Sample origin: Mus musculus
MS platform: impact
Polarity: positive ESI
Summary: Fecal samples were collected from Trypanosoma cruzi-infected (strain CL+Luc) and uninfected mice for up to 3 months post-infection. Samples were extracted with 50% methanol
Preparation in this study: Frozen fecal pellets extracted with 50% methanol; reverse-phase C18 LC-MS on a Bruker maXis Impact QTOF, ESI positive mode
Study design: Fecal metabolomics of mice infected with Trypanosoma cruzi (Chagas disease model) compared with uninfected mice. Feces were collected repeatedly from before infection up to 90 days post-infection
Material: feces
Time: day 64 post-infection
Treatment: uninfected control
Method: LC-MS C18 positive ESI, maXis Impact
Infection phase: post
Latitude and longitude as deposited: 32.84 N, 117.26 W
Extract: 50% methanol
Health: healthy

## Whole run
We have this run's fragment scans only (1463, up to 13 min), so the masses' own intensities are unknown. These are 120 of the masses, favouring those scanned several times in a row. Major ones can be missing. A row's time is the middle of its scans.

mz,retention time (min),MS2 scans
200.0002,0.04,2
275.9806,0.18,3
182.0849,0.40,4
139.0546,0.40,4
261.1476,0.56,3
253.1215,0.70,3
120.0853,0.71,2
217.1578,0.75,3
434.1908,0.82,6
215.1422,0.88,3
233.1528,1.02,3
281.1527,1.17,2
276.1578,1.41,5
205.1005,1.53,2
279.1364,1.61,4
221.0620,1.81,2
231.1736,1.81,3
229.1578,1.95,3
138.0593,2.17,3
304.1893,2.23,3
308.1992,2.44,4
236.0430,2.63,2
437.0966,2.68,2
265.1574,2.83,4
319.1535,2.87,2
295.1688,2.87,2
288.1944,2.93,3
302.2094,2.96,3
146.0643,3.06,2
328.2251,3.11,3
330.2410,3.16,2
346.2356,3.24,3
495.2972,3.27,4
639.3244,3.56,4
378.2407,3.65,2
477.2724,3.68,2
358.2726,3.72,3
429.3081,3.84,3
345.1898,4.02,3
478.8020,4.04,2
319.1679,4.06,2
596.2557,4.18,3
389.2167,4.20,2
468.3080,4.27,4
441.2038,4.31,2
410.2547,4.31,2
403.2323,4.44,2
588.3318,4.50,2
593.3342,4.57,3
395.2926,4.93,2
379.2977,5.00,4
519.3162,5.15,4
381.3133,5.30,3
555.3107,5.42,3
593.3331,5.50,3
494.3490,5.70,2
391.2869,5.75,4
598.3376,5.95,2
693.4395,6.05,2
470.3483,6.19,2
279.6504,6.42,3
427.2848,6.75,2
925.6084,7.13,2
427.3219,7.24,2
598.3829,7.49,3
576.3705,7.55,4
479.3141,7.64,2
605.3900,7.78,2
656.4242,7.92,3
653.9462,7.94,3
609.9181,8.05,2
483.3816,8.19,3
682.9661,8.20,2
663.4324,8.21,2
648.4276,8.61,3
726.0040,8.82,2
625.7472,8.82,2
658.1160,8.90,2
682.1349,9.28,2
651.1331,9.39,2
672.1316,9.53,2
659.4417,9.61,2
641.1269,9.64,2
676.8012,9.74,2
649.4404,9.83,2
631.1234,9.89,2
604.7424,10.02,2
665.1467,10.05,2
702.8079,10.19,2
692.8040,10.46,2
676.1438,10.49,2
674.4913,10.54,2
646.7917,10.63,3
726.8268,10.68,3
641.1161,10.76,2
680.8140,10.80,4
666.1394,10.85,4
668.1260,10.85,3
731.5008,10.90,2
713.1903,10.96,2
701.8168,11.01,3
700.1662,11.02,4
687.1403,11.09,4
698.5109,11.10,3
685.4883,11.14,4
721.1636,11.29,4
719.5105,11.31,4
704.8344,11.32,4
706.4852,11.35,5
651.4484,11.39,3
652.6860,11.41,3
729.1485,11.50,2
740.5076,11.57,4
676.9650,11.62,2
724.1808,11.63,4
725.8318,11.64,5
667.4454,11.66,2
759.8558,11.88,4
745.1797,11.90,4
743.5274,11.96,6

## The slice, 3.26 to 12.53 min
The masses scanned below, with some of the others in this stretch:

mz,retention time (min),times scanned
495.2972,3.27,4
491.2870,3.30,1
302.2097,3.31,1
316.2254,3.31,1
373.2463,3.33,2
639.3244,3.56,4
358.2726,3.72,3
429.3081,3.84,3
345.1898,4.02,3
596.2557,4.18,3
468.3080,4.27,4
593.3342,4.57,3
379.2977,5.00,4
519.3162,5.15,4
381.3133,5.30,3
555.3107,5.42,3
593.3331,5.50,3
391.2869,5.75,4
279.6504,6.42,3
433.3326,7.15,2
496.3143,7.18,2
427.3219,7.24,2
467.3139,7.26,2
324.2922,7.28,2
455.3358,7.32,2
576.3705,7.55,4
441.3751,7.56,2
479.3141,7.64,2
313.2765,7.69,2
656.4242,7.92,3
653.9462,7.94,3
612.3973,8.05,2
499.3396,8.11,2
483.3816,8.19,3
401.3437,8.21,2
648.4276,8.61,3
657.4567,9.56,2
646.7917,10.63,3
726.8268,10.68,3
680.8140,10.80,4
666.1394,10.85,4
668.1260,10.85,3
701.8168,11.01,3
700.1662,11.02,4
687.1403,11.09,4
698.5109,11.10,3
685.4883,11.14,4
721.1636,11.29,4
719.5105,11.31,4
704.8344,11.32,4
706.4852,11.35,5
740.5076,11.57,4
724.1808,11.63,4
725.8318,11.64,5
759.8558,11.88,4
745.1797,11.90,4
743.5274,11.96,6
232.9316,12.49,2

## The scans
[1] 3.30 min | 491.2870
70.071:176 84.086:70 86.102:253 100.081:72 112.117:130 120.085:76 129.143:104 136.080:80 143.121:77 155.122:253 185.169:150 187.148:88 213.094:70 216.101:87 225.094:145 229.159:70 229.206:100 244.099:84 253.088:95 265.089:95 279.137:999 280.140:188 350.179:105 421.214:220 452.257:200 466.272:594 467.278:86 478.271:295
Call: Ion formula C25H39N4O6+; adduct and structure open. This scan alone may not settle the call. Much of the strong signal is not assigned to this ion.

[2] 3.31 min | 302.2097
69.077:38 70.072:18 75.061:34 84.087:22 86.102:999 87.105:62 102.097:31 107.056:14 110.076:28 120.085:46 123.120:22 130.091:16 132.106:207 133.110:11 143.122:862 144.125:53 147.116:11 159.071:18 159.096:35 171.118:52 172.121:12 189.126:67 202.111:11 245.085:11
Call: Ion C14H28N3O4+, likely [M+H]+ of C14H27N3O4; structure open. Much of the strong signal is not assigned to this ion.

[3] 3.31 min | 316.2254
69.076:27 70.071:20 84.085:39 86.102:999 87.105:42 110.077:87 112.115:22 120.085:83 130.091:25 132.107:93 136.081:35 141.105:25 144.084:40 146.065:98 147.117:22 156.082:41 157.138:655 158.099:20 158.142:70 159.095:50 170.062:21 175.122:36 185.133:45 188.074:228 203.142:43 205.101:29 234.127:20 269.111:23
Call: Fragments: 185.133 C14H17+, 156.082 C11H10N+. Ion C15H30N3O4+, likely [M+H]+ of C15H29N3O4; structure open. Much of the strong signal is not assigned to this ion.

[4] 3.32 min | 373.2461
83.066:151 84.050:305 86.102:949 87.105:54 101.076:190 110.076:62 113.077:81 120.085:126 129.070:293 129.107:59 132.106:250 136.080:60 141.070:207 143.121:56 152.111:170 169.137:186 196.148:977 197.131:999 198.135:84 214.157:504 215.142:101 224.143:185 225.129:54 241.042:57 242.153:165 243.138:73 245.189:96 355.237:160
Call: Peaks explained: 214.157 C10H20N3O2+, 197.131 C10H17N2O2+, 129.070 C10H9+. Ion C17H33N4O5+, likely [M+H]+ of C17H32N4O5; structure open.
Structure candidates for C17H32N4O5 [M+H]+, most likely first:
- Gln-Ile-Leu, CCC(C)C(NC(=O)C(N)CCC(N)=O)C(=O)NC(CC(C)C)C(=O)O 13%
- Gln-Leu-Leu, CC(C)CC(NC(=O)C(CC(C)C)NC(=O)C(N)CCC(N)=O)C(=O)O 12%
- Gln-Leu-Ile, CCC(C)C(NC(=O)C(CC(C)C)NC(=O)C(N)CCC(N)=O)C(=O)O 8%
- Gln-Ile-Ile, CCC(C)C(NC(=O)C(NC(=O)C(N)CCC(N)=O)C(C)CC)C(=O)O 6%
- something else 61%

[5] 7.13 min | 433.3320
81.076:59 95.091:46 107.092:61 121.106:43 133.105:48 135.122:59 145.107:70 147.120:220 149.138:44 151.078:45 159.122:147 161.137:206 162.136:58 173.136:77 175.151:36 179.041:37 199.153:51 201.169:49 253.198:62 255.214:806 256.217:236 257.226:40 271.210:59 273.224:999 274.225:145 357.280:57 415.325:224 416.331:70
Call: Tentative composition C27H45O4+. This scan alone may not settle the call.
Structure candidates for C27H44O4 [M+H]+, most likely first:
- CC1COC(C2(O)OC3CC4C5CCC6CC(O)CCC6(C)C5CCC4(C)C3C2C)C1 17%
- CC1COC2(OC3CC4C5CCC6CC(O)CCC6(C)C5CCC4(C)C3C2C)C(O)C1 4%
- Barbourgenin, CC1C2C(CC3C4CCC5CC(O)CCC5(C)C4CCC32C)OC12CCC(CO)CO2 4%
- something else 75%

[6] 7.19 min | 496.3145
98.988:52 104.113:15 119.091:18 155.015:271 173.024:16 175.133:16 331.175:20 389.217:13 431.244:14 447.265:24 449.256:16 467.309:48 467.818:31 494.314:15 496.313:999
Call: Tentative composition C24H48O8P+. The selected precursor is its M+1 isotope peak.

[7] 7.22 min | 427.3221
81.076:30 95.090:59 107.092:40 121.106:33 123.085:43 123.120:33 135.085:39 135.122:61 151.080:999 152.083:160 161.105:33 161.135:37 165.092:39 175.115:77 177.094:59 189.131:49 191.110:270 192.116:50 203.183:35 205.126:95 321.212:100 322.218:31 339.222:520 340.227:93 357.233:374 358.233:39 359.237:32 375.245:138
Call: Ion C28H43O3+, likely [M+H]+ of C28H42O3; structure open. Much of the strong signal is not assigned to this ion.

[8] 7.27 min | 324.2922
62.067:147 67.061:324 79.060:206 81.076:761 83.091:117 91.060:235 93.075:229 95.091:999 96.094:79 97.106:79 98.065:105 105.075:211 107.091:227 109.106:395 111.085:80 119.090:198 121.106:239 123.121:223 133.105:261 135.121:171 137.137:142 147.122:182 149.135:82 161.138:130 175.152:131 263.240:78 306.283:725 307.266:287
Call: Tentative composition C20H38NO2+. This scan alone may not settle the call. Much of the strong signal is not assigned to this ion.

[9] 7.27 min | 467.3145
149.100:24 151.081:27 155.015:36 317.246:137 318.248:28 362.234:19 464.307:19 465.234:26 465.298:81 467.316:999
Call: Tentative composition C28H44NaO4+. This scan alone may not settle the call.

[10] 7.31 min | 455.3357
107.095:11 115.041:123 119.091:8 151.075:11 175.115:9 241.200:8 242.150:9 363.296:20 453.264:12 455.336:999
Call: Ion formula C24H48NaO6+; adduct and structure open. This scan alone may not settle the call.

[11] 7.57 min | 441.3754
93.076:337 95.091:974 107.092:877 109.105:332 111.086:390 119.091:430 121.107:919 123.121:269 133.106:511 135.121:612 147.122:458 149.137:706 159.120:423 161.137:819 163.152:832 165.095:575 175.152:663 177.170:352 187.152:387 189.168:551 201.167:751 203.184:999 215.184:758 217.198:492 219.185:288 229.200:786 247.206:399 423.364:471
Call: Tentative composition C30H49O2+. This scan alone may not settle the call. Much of the strong signal is not assigned to this ion.

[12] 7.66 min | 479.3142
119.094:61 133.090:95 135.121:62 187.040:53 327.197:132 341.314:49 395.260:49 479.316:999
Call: Tentative composition C29H44NaO4+. This scan alone may not settle the call.

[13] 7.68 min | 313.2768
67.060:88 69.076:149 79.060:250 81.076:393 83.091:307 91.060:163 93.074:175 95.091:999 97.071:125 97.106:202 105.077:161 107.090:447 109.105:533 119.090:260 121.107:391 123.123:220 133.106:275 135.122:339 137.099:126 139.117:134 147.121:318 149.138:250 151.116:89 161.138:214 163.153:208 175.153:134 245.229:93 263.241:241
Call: Tentative composition C19H37O3+. This scan alone may not settle the call. Much of the strong signal is not assigned to this ion.

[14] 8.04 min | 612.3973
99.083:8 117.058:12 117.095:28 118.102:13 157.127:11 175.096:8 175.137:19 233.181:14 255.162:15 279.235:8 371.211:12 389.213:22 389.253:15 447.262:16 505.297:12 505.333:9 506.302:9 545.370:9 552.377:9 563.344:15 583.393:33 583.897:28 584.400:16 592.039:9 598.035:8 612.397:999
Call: Mass differences fit CO to 584.400, C2H4O2 to 552.377.

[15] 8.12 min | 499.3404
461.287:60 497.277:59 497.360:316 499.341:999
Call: Tentative composition C29H48NaO5+. This scan alone may not settle the call.

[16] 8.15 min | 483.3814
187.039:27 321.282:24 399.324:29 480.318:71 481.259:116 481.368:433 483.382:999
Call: Tentative composition C30H52NaO3+. This scan alone may not settle the call.

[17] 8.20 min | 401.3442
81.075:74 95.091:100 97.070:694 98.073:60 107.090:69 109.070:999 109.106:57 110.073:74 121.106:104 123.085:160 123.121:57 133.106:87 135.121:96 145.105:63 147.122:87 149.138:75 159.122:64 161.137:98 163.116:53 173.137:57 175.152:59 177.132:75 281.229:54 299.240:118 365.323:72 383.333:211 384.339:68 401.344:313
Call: Fragments: 383.333 C27H43O+, 365.323 C27H41+, 299.240 C21H31O+. Ion C27H45O2+, likely [M+H]+ of C27H44O2; structure open. Much of the strong signal is not assigned to this ion.

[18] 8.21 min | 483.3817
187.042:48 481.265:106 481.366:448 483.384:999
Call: Tentative composition C30H52NaO3+. This scan alone may not settle the call.

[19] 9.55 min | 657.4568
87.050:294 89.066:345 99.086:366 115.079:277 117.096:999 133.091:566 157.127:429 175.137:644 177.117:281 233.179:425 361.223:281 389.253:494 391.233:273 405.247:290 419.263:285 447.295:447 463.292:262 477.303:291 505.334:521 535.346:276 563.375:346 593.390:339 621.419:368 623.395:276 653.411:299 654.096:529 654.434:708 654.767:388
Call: Tentative composition C34H66NaO10+. This spectrum alone may not be enough to confirm it. Much of the strong signal is not assigned to this ion.

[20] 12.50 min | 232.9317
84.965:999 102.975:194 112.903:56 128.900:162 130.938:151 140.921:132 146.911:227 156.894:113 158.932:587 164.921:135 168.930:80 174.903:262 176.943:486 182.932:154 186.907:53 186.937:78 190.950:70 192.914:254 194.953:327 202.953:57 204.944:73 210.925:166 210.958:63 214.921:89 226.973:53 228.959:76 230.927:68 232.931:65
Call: Likely inorganic or metal-containing ion.

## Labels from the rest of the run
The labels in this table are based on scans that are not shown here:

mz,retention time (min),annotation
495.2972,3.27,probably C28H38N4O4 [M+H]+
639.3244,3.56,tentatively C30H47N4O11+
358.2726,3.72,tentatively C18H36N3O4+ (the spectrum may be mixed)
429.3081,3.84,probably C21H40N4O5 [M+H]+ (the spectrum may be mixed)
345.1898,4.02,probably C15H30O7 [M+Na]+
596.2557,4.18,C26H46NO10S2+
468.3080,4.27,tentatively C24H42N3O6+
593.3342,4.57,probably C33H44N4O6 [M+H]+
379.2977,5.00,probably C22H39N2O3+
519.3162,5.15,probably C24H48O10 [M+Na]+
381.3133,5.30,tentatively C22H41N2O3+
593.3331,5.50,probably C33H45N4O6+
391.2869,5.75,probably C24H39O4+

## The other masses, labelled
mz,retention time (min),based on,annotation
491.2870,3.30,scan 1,probably C25H39N4O6+ (the spectrum may be mixed)
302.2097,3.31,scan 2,probably C14H27N3O4 [M+H]+ (the spectrum may be mixed)
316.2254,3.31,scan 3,probably C15H29N3O4 [M+H]+ (the spectrum may be mixed)
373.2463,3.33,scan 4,probably C17H32N4O5 [M+H]+
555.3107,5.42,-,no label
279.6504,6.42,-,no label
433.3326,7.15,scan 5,tentatively C27H45O4+
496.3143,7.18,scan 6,"perhaps an isotope peak of C24H48O8P+, in a PEG-type series, so probably a contaminant"
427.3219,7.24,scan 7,probably C28H42O3 [M+H]+ (the spectrum may be mixed)
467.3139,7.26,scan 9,tentatively C28H44NaO4+
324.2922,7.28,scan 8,tentatively C20H38NO2+ (the spectrum may be mixed)
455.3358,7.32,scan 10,probably C24H48NaO6+
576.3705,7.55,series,"probably a PEG-type polymer or detergent, one of a series with steps of C2H4O"
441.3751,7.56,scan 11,tentatively C30H49O2+ (the spectrum may be mixed)
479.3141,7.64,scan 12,tentatively C29H44NaO4+
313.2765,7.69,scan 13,tentatively C19H37O3+ (the spectrum may be mixed)
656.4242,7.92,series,"probably a PEG-type polymer or detergent, one of a series with steps of C2H4O"
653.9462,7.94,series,"probably a PEG-type polymer or detergent, one of a series with steps of C2H4O"
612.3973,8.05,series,"probably a PEG-type polymer or detergent, one of a series with steps of C2H4O"
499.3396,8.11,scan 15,tentatively C29H48NaO5+
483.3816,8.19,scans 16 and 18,tentatively C30H52NaO3+
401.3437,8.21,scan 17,probably C27H44O2 [M+H]+ (the spectrum may be mixed)
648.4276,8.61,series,"probably a PEG-type polymer or detergent, one of a series with steps of C2H4O"
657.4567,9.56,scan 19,"tentatively C34H66NaO10+ (the spectrum may be mixed), in a PEG-type series, so probably a contaminant"
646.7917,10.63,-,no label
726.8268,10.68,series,"probably a PEG-type polymer or detergent, one of a series with steps of C2H4O"
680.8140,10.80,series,"probably a PEG-type polymer or detergent, one of a series with steps of C2H4O"
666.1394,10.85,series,"probably a PEG-type polymer or detergent, one of a series with steps of C2H4O"
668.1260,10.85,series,"probably a PEG-type polymer or detergent, one of a series with steps of C2H4O"
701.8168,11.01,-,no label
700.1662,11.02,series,"probably a PEG-type polymer or detergent, one of a series with steps of C2H4O"
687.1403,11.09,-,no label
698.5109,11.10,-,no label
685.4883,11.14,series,"probably a PEG-type polymer or detergent, one of a series with steps of C2H4O"
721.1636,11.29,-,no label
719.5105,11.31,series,"probably a PEG-type polymer or detergent, one of a series with steps of C2H4O"
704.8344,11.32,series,"probably a PEG-type polymer or detergent, one of a series with steps of C2H4O"
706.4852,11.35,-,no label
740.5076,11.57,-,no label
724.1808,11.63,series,"probably a PEG-type polymer or detergent, one of a series with steps of C2H4O"
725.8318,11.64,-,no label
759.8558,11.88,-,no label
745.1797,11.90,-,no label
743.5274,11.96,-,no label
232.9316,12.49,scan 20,probably an inorganic or metal-containing ion